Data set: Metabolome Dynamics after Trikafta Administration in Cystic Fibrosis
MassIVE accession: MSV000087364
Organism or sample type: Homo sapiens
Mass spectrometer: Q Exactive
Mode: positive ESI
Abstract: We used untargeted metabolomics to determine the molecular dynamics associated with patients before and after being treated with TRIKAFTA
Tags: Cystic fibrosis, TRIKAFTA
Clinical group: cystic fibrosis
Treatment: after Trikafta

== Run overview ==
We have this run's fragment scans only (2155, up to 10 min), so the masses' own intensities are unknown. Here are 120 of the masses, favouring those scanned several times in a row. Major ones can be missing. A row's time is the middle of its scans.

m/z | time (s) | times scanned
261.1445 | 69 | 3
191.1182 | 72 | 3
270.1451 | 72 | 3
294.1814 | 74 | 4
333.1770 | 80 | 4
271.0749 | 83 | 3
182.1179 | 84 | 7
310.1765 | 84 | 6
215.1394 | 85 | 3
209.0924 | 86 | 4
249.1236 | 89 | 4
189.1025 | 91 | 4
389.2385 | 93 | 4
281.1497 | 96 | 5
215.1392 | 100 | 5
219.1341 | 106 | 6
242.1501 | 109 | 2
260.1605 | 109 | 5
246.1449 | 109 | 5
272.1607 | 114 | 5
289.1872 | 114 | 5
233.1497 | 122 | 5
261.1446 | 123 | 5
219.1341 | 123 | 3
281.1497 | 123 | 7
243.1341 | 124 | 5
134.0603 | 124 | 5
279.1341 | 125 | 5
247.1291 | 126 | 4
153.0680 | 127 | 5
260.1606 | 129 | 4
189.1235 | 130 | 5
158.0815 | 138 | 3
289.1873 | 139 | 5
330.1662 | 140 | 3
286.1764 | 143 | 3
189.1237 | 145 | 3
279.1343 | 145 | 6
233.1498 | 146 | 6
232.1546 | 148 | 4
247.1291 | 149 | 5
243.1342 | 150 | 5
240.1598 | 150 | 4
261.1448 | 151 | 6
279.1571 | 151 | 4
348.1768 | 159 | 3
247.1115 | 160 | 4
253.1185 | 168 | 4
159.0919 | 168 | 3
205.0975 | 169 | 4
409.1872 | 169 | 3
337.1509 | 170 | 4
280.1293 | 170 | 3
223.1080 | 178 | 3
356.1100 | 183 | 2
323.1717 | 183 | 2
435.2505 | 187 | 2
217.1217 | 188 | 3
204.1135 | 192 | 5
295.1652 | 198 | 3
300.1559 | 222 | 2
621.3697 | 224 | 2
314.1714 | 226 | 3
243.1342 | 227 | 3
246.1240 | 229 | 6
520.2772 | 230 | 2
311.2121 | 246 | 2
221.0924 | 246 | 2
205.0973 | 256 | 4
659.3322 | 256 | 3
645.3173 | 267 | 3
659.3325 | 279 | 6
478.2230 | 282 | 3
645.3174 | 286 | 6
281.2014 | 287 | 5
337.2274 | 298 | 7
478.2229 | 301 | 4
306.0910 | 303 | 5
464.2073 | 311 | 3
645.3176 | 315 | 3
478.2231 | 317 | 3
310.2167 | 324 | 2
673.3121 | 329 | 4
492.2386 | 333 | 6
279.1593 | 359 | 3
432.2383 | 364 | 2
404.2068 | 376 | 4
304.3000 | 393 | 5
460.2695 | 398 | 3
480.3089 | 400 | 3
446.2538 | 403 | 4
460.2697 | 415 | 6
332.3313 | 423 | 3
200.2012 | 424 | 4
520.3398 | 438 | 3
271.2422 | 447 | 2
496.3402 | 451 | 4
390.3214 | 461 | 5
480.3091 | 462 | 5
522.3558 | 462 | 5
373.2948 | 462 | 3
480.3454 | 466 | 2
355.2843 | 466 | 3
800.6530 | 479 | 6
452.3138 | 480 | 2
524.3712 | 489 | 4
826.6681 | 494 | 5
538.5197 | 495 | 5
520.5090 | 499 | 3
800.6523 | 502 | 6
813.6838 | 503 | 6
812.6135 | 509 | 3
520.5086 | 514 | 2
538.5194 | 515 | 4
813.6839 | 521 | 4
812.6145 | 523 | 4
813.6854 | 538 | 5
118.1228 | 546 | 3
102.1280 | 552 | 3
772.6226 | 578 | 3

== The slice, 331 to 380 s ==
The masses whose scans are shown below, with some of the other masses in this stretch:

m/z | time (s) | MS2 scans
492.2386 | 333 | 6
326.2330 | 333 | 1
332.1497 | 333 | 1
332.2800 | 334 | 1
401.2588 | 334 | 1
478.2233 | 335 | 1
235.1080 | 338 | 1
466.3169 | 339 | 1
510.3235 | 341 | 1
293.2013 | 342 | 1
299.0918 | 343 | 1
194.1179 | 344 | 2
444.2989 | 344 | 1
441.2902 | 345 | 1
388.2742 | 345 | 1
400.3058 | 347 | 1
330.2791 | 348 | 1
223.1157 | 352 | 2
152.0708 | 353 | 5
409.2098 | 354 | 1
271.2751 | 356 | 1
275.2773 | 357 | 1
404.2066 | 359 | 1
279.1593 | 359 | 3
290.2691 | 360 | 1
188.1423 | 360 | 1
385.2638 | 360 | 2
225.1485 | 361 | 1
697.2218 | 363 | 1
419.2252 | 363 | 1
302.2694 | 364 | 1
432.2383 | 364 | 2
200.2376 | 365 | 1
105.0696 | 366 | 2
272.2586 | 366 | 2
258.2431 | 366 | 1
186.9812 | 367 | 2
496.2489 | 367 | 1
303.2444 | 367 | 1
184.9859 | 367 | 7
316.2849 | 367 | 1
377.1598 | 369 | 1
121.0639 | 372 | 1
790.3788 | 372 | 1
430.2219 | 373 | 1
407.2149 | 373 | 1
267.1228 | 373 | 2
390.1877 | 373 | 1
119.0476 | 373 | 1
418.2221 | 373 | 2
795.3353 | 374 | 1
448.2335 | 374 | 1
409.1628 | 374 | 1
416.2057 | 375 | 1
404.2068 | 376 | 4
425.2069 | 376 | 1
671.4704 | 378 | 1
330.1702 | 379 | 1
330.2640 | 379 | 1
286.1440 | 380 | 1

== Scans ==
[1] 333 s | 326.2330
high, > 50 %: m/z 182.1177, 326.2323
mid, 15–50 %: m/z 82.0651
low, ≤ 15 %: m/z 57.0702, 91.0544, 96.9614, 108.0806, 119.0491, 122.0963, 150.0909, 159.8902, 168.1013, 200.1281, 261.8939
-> Ion C18H32NO4+, likely [M+H]+ of C18H31NO4; structure open. Class: Tropane alkaloids.
Chance of each structure for C18H31NO4 [M+H]+:
CCCCCCCC(=O)OC1CC2CCC(C1C(=O)OC)N2C (in silico): 0.10
other: 0.90
Annotated peaks:
57.0702 C4H9+
82.0651 C5H8N+
91.0544 C7H7+
108.0806 C7H10N+
119.0491 C8H7O+
122.0963 C8H12N+
150.0909 C9H12NO+ (loss of C9H20O3)
168.1013 C9H14NO2+ (loss of C9H18O2)
182.1177 C10H16NO2+ (loss of C8H16O2)
200.1281 C10H18NO3+ (loss of C8H14O)
326.2323 C18H32NO4+ (precursor)

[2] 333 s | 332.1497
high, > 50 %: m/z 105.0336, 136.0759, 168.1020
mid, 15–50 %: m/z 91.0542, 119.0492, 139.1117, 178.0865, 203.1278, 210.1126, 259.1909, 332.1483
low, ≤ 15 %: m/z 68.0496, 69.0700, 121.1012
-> Tentatively COC(=O)C1C(OC(=O)c2ccccc2)CC2CCC1N2C(C)=O (C18H21NO5, [M+H]+).
Chance of each structure for C18H21NO5 [M+H]+:
COC(=O)C1C(OC(=O)c2ccccc2)CC2CCC1N2C(C)=O: 0.57
other: 0.43
Annotated peaks:
68.0496 C4H6N+
69.0700 C5H9+
91.0542 C7H7+
105.0336 C7H5O+
119.0492 C8H7O+
121.1012 C9H13+
136.0759 C8H10NO+ (loss of C10H12O4)
139.1117 C9H15O+ (loss of C9H7NO4)
168.1020 C9H14NO2+ (loss of C9H8O3)
178.0865 C10H12NO2+ (loss of C8H10O3)
210.1126 C11H16NO3+ (loss of C7H6O2)
332.1483 C18H22NO5+ (precursor)

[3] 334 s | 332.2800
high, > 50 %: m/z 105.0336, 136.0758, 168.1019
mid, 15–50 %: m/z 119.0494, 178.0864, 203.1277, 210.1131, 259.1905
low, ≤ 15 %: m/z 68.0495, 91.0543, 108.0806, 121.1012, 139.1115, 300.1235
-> Ion formula probably C18H38NO4+.
Annotated peaks:
68.0495 C4H6N+
91.0543 C7H7+
105.0336 C7H5O+
108.0806 C7H10N+
119.0494 C8H7O+
121.1012 C9H13+
136.0758 C8H10NO+
139.1115 C9H15O+
168.1019 C9H14NO2+
203.1277 C10H19O4+ (loss of C8H19N)
259.1905 C14H27O4+ (loss of C4H11N)

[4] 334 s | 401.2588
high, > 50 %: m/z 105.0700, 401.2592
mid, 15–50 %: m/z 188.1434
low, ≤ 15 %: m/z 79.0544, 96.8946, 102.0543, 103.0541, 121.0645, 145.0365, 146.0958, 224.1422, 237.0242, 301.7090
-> Ion C27H33N2O+, likely [M+H]+ of C27H32N2O; structure open.
Annotated peaks:
79.0544 C6H7+
103.0541 C8H7+
105.0700 C8H9+
121.0645 C8H9O+
146.0958 C10H12N+
188.1434 C13H18N+
401.2592 C27H33N2O+ (precursor)

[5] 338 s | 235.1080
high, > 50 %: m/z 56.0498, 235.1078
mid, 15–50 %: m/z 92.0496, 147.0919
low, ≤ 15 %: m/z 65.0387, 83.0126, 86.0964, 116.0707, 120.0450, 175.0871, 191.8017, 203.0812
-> The ion is C12H15N2O3+.
Annotated peaks:
56.0498 C3H6N+ (loss of C9H9NO3)
65.0387 C5H5+ (loss of C7H10N2O3)
83.0126 C4H3O2+ (loss of C8H12N2O)
92.0496 C6H6N+ (loss of C6H9NO3)
116.0707 C5H10NO2+ (loss of C7H5NO)
147.0919 C9H11N2+ (loss of C3H4O3)
235.1078 C12H15N2O3+ (precursor)

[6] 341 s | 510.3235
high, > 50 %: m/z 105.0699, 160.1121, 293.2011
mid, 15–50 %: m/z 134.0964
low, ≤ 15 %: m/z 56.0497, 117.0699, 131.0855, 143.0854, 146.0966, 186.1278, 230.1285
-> Ion formula probably C32H40N5O+.
Annotated peaks:
105.0699 C8H9+
117.0699 C9H9+
134.0964 C9H12N+
160.1121 C11H14N+
186.1278 C13H16N+
293.2011 C20H25N2+

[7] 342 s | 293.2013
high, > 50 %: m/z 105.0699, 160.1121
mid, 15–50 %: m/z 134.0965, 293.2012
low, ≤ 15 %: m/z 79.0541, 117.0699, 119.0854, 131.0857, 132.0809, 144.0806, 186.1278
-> The ion is C20H25N2+.
Annotated peaks:
105.0699 C8H9+ (loss of C12H16N2)
117.0699 C9H9+ (loss of C11H16N2)
131.0857 C10H11+ (loss of C10H14N2)
134.0965 C9H12N+ (loss of C11H13N)
160.1121 C11H14N+ (loss of C9H11N)
186.1278 C13H16N+ (loss of C7H9N)
293.2012 C20H25N2+ (precursor)

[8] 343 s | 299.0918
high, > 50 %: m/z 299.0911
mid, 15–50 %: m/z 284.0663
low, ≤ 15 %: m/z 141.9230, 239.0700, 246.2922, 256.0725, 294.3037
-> Ion C17H15O5+, likely [M+H]+ of C17H14O5; structure open.

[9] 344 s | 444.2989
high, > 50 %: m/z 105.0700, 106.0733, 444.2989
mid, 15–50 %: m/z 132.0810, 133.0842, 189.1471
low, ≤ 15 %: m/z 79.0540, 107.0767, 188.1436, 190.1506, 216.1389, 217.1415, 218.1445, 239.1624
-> Fragments with one fitting formula: 132.0810 C9H10N+, 105.0700 C8H9+, 79.0540 C6H7+.

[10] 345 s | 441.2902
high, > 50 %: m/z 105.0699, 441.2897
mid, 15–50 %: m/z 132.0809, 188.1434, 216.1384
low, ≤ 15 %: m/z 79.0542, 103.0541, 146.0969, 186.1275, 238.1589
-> Tentatively CCC(=O)N(c1ccccc1)C1CCN(CCc2ccccc2)CC1CCc1ccccc1 (C30H36N2O, [M+H]+).
Chance of each structure for C30H36N2O [M+H]+:
CCC(=O)N(c1ccccc1)C1CCN(CCc2ccccc2)CC1CCc1ccccc1: 0.65
other: 0.35
Annotated peaks:
79.0542 C6H7+
103.0541 C8H7+
105.0699 C8H9+
132.0809 C9H10N+
188.1434 C13H18N+
216.1384 C14H18NO+
238.1589 C17H20N+
441.2897 C30H37N2O+ (precursor)

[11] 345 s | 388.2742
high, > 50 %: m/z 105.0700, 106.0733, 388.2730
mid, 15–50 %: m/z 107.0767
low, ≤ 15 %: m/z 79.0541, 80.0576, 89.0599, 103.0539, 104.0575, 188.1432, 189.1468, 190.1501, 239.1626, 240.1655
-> Fragments with one fitting formula: 105.0700 C8H9+, 79.0541 C6H7+.

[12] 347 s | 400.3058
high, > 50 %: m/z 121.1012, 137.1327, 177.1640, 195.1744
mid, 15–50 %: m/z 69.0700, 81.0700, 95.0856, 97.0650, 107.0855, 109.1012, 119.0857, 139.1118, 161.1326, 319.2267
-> Ion formula probably C22H42NO5+.
Annotated peaks:
69.0700 C5H9+
81.0700 C6H9+
95.0856 C7H11+
97.0650 C6H9O+
107.0855 C8H11+
109.1012 C8H13+
119.0857 C9H11+
121.1012 C9H13+
137.1327 C10H17+
139.1118 C9H15O+
161.1326 C12H17+
177.1640 C13H21+
195.1744 C13H23O+
319.2267 C20H31O3+

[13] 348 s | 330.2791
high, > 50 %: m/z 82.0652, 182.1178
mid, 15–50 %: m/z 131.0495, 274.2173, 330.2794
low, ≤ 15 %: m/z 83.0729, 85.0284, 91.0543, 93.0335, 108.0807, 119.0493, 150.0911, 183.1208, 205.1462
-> Losses from the precursor: C4H8 to 274.2173. Fragments with one fitting formula: 150.0911 C9H12NO+, 108.0807 C7H10N+, 93.0335 C6H5O+, 91.0543 C7H7+, 85.0284 C4H5O2+, 82.0652 C5H8N+.

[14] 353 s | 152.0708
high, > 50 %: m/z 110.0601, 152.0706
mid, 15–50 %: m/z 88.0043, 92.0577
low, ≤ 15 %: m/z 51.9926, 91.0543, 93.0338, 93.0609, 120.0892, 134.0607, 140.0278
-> Ion C8H10NO2+, likely [M+H]+ of C8H9NO2; structure open. This scan alone may not settle the call.
Chance of each structure for C8H9NO2 [M+H]+:
Acetaminophen, CC(=O)Nc1ccc(O)cc1: 0.42
3-Acetamidophenol, CC(=O)Nc1cccc(O)c1: 0.15
N-[(E)-2-(furan-3-yl)ethenyl]acetamide, CC(=O)NC=Cc1ccoc1: 0.05
other: 0.38
Annotated peaks:
91.0543 C7H7+ (loss of CH3NO2)
93.0338 C6H5O+ (loss of C2H5NO)
110.0601 C6H8NO+ (loss of C2H2O)
152.0706 C8H10NO2+ (precursor)

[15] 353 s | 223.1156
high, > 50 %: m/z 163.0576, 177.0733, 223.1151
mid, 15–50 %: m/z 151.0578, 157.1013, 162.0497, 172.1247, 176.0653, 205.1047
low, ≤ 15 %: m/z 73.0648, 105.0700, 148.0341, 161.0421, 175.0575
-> Ion C13H19OS+, likely [M+H]+ of C13H18OS; structure open. Class: Thiophenols.
Annotated peaks:
73.0648 C4H9O+ (loss of C9H10S)
148.0341 C9H8S+•
151.0578 C9H11S+ (loss of C4H8O)
157.1013 C12H13+
161.0421 C10H9S+
162.0497 C10H10S+•
163.0576 C10H11S+ (loss of C3H8O)
172.1247 C13H16+•
175.0575 C11H11S+
176.0653 C11H12S+•
177.0733 C11H13S+ (loss of C2H6O)
205.1047 C13H17S+ (loss of H2O)
223.1151 C13H19OS+ (precursor)

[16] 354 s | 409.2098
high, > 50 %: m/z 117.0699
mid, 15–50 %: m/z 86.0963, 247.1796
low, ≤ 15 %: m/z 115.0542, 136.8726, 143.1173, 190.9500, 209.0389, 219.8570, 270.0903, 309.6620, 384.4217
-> Fragments with one fitting formula: 117.0699 C9H9+, 115.0542 C9H7+, 86.0963 C5H12N+. Commonly read as 86.0963 (leucine or isoleucine immonium), though other structures fit.

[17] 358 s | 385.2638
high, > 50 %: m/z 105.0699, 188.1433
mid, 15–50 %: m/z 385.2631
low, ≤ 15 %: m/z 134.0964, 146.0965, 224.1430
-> The ion is C27H33N2+. Class: Benzene and substituted derivatives.
Annotated peaks:
105.0699 C8H9+
134.0964 C9H12N+
188.1433 C13H18N+ (loss of C14H15N)
224.1430 C16H18N+ (loss of C11H15N)
385.2631 C27H33N2+ (precursor)

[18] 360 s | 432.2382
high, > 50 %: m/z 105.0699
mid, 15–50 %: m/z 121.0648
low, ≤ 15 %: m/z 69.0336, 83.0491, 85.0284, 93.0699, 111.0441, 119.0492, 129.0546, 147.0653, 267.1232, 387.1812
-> Ion formula probably C24H34NO6+.
Annotated peaks:
69.0336 C4H5O+
93.0699 C7H9+
105.0699 C8H9+
121.0648 C8H9O+
147.0653 C6H11O4+
267.1232 C14H19O5+ (loss of C10H15NO)
387.1812 C22H27O6+ (loss of C2H7N)

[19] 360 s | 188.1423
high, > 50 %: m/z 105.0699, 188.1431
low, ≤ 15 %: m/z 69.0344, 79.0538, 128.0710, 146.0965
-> Fragments with one fitting formula: 146.0965 C10H12N+, 105.0699 C8H9+.

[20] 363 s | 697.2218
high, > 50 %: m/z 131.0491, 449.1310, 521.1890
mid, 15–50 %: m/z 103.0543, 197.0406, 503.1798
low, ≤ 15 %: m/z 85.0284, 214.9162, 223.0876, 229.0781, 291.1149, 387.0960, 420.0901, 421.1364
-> Ion C32H36F3N2O12+, likely [M+H]+ of C32H35F3N2O12; structure open. Class: Indoles and derivatives.
Chance of each structure for C32H35F3N2O12 [M+H]+:
CC(C)(CO)c1cc2cc(NC(=O)C3(c4ccc5c(c4)OC(F)(F)O5)CC3)c(F)cc2n1CC(O)COC1OC(C(=O)O)C(O)C(O)C1O (in silico): 0.07
CC(C)(COC1OC(C(=O)O)C(O)C(O)C1O)c1cc2cc(NC(=O)C3(c4ccc5c(c4)OC(F)(F)O5)CC3)c(F)cc2n1CC(O)CO (in silico): 0.07
other: 0.86
Annotated peaks:
85.0284 C4H5O2+
103.0543 C8H7+
131.0491 C9H7O+
449.1310 C22H20F3N2O5+
503.1798 C26H26F3N2O5+ (loss of C6H10O7)
521.1890 C26H28F3N2O6+ (loss of C6H8O6)

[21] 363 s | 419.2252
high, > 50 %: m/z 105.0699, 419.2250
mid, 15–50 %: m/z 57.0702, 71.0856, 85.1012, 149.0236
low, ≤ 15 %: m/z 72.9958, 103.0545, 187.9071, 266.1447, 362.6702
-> Ion formula probably C24H35O4S+.
Chance of each structure for C24H34O4S [M+H]+:
CC(C)CC(C)CC(C)CC(C)c1ccc(Oc2ccccc2S(=O)(=O)O)cc1: 0.38
2-phenoxy-4-(4,6,8-trimethylnonan-2-yl)benzenesulfonic acid, CC(C)CC(C)CC(C)CC(C)c1ccc(S(=O)(=O)O)c(Oc2ccccc2)c1: 0.03
other: 0.59
Annotated peaks:
57.0702 C4H9+
71.0856 C5H11+
85.1012 C6H13+
103.0545 C8H7+
105.0699 C8H9+
149.0236 C8H5O3+
419.2250 C24H35O4S+ (precursor)

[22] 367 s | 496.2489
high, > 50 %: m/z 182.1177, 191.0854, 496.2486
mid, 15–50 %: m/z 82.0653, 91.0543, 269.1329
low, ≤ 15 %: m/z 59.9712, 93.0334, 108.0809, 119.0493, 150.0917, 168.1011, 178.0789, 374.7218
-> Formula candidates: C32H34NO4+, score 0.83. Top candidate: [M+H]+ of C32H33NO4. If C32H34NO4+: assigned product ions: 269.1329 C21H17+, 191.0854 C15H11+, 182.1177 C10H16NO2+, 150.0917 C9H12NO+, 119.0493 C8H7O+, 108.0809 C7H10N+, 93.0334 C6H5O+, 91.0543 C7H7+, 82.0653 C5H8N+.

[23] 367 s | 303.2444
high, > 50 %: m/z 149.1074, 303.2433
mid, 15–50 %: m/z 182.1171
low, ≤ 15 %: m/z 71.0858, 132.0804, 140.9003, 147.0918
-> Fragments with one fitting formula: 149.1074 C9H13N2+, 147.0918 C9H11N2+, 132.0804 C9H10N+, 71.0858 C5H11+.

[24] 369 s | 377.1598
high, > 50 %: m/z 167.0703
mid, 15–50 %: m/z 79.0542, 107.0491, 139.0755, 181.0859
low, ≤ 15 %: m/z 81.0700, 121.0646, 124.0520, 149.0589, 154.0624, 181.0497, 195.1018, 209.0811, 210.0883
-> Ion C20H25O7+, likely [M+H]+ of C20H24O7; structure open.
Chance of each structure:
COc1cc(C(=O)C(C)Oc2c(OC)cc(C)cc2OC)cc(OC)c1O as [M+H]+ (in silico): 0.16
COc1cc(C(O)C(CO)Oc2c(OC)cc(C)cc2OC)cc(OC)c1O as [M+H-H2O]+: 0.13
COc1cc(C(Oc2c(OC)cc(C)cc2OC)C(O)CO)cc(OC)c1O as [M+H-H2O]+: 0.03
other: 0.68
Annotated peaks:
79.0542 C6H7+
81.0700 C6H9+
107.0491 C7H7O+
121.0646 C8H9O+
139.0755 C8H11O2+
149.0589 C9H9O2+
167.0703 C9H11O3+
181.0497 C9H9O4+ (loss of C11H16O3)
181.0859 C10H13O3+ (loss of C10H12O4)
195.1018 C11H15O3+ (loss of C9H10O4)
209.0811 C11H13O4+ (loss of C9H12O3)
210.0883 C11H14O4+•

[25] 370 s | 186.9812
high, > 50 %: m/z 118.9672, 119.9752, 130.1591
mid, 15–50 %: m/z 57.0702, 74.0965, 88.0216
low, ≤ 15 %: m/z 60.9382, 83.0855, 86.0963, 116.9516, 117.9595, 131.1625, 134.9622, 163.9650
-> Reads as inorganic or metal-containing ion. This scan alone may not settle the call.

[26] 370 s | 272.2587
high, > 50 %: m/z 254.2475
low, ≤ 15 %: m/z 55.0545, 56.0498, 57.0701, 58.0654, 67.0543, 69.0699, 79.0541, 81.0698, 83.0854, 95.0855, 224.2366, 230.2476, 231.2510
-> Level 3: related to the [M+H]+ ion of 1-(hydroxyamino)pentadecan-2-ol, CCCCCCCCCCCCCC(O)CNO, with +C (+12.0000 Da). (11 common, 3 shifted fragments) So [M+H]+ of C16H33NO2. The link is tentative.
Annotated peaks:
55.0545 C4H7+
56.0498 C3H6N+
57.0701 C4H9+
67.0543 C5H7+
69.0699 C5H9+
79.0541 C6H7+
81.0698 C6H9+
83.0854 C6H11+ (loss of C10H23NO2)
95.0855 C7H11+
224.2366 C15H30N+ (loss of CH4O2)
254.2475 C16H32NO+ (loss of H2O)

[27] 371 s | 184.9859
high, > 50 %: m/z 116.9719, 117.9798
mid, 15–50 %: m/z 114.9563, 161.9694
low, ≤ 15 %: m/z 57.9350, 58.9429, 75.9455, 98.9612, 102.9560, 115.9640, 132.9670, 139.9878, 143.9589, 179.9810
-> Reads as inorganic or metal-containing ion.

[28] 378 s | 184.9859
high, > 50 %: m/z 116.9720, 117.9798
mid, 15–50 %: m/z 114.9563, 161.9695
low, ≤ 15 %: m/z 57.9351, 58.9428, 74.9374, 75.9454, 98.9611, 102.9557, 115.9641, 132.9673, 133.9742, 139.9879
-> Reads as inorganic or metal-containing ion.

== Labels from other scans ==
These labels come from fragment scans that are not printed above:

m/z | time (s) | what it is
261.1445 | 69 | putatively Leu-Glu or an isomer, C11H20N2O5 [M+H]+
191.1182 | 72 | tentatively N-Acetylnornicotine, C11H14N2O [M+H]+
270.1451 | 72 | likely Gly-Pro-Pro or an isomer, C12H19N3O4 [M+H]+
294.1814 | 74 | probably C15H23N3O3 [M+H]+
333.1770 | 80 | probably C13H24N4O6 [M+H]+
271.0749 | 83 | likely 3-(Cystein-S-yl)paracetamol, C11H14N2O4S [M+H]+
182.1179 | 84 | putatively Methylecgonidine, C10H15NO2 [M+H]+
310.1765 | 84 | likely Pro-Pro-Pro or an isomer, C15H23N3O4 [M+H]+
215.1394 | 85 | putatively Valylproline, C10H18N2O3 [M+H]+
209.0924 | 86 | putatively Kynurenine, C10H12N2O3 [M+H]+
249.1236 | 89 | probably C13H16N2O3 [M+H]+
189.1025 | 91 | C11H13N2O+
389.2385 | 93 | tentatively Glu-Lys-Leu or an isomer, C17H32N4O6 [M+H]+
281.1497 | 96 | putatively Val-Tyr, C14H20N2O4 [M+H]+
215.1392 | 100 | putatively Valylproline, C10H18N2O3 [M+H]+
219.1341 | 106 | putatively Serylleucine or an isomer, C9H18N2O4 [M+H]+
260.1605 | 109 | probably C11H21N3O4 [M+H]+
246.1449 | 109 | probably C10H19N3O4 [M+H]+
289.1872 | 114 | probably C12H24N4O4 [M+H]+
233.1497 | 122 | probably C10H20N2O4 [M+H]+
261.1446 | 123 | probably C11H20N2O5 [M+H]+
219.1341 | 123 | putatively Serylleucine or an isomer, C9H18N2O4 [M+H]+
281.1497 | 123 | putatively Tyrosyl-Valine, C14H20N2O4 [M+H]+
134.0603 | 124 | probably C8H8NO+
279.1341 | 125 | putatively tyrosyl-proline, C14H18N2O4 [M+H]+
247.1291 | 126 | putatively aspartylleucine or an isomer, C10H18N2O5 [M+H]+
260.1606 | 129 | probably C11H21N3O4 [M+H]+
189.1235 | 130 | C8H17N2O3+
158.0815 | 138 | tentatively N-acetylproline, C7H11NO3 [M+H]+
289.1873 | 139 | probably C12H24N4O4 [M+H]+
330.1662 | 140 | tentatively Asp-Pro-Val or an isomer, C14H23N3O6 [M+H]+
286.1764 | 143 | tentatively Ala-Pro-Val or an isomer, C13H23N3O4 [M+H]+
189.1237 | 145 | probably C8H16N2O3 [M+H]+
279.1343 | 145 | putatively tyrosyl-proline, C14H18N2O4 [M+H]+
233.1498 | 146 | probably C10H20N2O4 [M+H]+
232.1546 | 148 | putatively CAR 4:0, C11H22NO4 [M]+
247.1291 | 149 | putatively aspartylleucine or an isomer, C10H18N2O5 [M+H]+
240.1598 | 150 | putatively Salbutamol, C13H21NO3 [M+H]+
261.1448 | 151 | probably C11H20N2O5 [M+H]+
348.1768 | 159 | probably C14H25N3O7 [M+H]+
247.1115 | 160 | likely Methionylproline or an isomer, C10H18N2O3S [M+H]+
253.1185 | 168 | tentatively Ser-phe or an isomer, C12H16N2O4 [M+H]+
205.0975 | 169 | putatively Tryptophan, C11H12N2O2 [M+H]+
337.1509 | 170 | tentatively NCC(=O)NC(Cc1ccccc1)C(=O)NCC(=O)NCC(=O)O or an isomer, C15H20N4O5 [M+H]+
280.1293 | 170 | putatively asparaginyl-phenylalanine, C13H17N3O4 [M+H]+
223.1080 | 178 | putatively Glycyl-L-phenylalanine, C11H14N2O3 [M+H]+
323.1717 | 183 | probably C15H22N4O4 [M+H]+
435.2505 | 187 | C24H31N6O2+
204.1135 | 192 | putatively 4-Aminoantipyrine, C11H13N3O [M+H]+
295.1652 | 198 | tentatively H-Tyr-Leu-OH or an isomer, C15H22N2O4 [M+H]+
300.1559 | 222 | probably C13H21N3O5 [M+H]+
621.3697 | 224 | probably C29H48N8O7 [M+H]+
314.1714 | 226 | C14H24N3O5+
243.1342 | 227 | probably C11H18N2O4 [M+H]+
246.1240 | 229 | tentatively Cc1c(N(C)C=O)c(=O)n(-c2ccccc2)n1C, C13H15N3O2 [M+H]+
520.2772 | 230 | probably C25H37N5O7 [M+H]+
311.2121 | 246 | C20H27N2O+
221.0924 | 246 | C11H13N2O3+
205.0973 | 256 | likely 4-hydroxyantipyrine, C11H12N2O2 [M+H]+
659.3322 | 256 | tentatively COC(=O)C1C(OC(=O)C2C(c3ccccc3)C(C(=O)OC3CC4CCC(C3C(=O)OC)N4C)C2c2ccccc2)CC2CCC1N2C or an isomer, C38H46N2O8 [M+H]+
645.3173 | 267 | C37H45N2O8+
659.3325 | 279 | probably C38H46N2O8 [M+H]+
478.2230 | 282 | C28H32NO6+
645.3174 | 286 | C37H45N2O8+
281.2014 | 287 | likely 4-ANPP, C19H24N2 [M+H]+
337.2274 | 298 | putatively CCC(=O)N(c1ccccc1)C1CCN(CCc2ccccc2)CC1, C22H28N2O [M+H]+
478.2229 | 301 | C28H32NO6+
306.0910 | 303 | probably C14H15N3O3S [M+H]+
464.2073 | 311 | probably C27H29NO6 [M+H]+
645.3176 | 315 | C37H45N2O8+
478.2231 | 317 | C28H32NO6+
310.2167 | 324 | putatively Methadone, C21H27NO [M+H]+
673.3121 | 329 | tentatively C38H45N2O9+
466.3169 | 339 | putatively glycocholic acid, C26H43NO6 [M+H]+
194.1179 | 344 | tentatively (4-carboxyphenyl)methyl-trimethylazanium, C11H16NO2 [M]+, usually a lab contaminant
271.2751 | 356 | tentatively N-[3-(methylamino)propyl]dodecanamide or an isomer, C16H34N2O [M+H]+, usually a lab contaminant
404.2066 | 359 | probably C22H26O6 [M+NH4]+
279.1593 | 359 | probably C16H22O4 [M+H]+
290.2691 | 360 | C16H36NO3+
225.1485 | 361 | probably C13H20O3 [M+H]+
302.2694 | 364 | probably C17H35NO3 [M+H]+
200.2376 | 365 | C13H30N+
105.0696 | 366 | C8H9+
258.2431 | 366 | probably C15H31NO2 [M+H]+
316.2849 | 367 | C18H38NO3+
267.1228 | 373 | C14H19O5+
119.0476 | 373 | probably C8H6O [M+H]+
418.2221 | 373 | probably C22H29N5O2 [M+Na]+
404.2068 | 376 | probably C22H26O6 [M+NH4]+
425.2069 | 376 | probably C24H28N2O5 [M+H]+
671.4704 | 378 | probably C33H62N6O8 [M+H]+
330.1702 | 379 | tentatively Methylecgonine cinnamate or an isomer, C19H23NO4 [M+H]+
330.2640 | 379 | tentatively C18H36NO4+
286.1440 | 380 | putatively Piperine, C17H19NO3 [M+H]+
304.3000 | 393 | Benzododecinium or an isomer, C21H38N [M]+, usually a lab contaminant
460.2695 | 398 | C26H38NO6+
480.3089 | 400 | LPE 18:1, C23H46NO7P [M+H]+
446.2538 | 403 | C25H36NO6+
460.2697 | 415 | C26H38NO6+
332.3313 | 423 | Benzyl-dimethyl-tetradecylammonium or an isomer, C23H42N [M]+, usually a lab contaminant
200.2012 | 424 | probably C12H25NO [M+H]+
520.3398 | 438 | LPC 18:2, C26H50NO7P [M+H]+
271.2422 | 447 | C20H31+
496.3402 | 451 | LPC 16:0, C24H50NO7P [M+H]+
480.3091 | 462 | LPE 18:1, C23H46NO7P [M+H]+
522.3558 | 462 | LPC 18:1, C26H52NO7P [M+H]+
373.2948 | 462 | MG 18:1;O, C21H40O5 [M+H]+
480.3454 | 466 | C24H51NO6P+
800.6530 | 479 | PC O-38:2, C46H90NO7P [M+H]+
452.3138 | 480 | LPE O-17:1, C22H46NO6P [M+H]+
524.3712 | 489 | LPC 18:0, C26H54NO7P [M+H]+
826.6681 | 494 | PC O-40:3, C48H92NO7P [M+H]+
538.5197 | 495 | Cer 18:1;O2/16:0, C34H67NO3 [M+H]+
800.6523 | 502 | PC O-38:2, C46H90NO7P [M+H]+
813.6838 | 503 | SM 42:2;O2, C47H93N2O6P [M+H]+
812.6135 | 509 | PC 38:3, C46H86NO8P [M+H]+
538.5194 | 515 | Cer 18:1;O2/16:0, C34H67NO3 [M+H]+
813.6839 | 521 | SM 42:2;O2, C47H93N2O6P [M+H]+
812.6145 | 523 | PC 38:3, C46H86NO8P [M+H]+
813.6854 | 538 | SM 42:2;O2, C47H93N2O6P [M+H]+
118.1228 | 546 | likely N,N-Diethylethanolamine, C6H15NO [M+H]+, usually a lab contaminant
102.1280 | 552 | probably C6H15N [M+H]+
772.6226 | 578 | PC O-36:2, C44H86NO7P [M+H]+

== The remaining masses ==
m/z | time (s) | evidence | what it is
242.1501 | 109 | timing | probably [M+H-H2O]+ of the molecule that gives 260.1605 (C11H21N3O4)
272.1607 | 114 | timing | probably [M+H-NH3]+ of the molecule that gives 289.1872 (C12H24N4O4)
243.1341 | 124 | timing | probably [M+H-NH3]+ of the molecule that gives 260.1606 (C11H21N3O4)
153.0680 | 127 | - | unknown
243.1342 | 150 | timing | probably [M+H-H2O]+ of the molecule that gives 261.1448 (C11H20N2O5)
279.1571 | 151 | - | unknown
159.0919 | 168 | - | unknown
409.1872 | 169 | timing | probably [2M+H]+ of the molecule that gives 205.0975 (putatively Tryptophan)
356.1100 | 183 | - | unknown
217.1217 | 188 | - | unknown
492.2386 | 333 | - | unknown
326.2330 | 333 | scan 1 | probably C18H31NO4 [M+H]+
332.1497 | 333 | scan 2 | tentatively COC(=O)C1C(OC(=O)c2ccccc2)CC2CCC1N2C(C)=O, C18H21NO5 [M+H]+
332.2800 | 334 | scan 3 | tentatively C18H38NO4+
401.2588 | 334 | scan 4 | probably C27H32N2O [M+H]+
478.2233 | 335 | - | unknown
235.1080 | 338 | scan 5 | C12H15N2O3+
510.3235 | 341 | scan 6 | tentatively C32H40N5O+
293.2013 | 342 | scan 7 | C20H25N2+
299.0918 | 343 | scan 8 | probably C17H14O5 [M+H]+
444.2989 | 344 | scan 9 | unknown
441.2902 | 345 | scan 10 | tentatively CCC(=O)N(c1ccccc1)C1CCN(CCc2ccccc2)CC1CCc1ccccc1, C30H36N2O [M+H]+
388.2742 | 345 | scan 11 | unknown
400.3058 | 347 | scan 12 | tentatively C22H42NO5+
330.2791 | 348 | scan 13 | unknown
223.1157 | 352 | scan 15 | probably C13H18OS [M+H]+
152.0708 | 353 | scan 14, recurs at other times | probably C8H9NO2 [M+H]+ (perhaps background, or a peak's tail)
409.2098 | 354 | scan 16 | unknown
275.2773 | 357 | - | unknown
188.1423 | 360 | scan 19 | unknown
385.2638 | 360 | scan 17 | C27H33N2+
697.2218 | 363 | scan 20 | probably C32H35F3N2O12 [M+H]+
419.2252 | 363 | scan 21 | tentatively C24H35O4S+
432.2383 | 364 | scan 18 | tentatively C24H34NO6+
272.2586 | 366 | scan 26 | probably C16H33NO2 [M+H]+
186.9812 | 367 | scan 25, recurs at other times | probably an inorganic or metal-containing ion (perhaps background, or a peak's tail)
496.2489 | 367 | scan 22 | unknown
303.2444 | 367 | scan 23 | unknown
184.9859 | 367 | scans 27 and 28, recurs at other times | probably an inorganic or metal-containing ion (perhaps background, or a peak's tail)
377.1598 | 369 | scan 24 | probably C20H24O7 [M+H]+
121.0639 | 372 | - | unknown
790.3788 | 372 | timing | probably [2M+NH4]+ of the molecule that gives 404.2068 (C22H26O6)
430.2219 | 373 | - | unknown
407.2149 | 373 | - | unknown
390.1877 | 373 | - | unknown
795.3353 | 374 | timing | probably [2M+Na]+ of the molecule that gives 404.2068 (C22H26O6)
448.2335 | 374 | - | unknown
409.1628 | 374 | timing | probably [M+Na]+ of the molecule that gives 404.2068 (C22H26O6)
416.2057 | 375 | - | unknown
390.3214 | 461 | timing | probably [M+NH4]+ of the molecule that gives 373.2948 (MG 18:1;O)
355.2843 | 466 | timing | probably [M+H-H2O]+ of the molecule that gives 373.2948 (MG 18:1;O)
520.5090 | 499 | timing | probably [M+H-H2O]+ of the molecule that gives 538.5197 (Cer 18:1;O2/16:0)
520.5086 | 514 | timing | probably [M+H-H2O]+ of the molecule that gives 538.5194 (Cer 18:1;O2/16:0)

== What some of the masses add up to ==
- At 109 s, 2 masses probably come from one molecule, C11H21N3O4: 260.1605 [M+H]+ and 242.1501 [M+H-H2O]+.
- At 114 s, 2 masses probably come from one molecule, C12H24N4O4: 289.1872 [M+H]+ and 272.1607 [M+H-NH3]+.
- At 129 s, 2 masses probably come from one molecule, C11H21N3O4: 260.1606 [M+H]+ and 243.1341 [M+H-NH3]+.
- At 151 s, 2 masses probably come from one molecule, C11H20N2O5: 261.1448 [M+H]+ and 243.1342 [M+H-H2O]+.
- At 169 s, 2 masses probably come from one molecule, putatively Tryptophan (C11H12N2O2): 205.0975 [M+H]+ and 409.1872 [2M+H]+.
- At 376 s, 4 masses probably come from one molecule, C22H26O6: 404.2068 [M+NH4]+, 409.1628 [M+Na]+, 795.3353 [2M+Na]+ and 790.3788 [2M+NH4]+.
- At 462 s, 3 masses probably come from one molecule, MG 18:1;O (C21H40O5): 373.2948 [M+H]+, 390.3214 [M+NH4]+ and 355.2843 [M+H-H2O]+.
- At 495 s, 2 masses probably come from one molecule, Cer 18:1;O2/16:0 (C34H67NO3): 538.5197 [M+H]+ and 520.5090 [M+H-H2O]+.
- At 515 s, 2 masses probably come from one molecule, Cer 18:1;O2/16:0 (C34H67NO3): 538.5194 [M+H]+ and 520.5086 [M+H-H2O]+.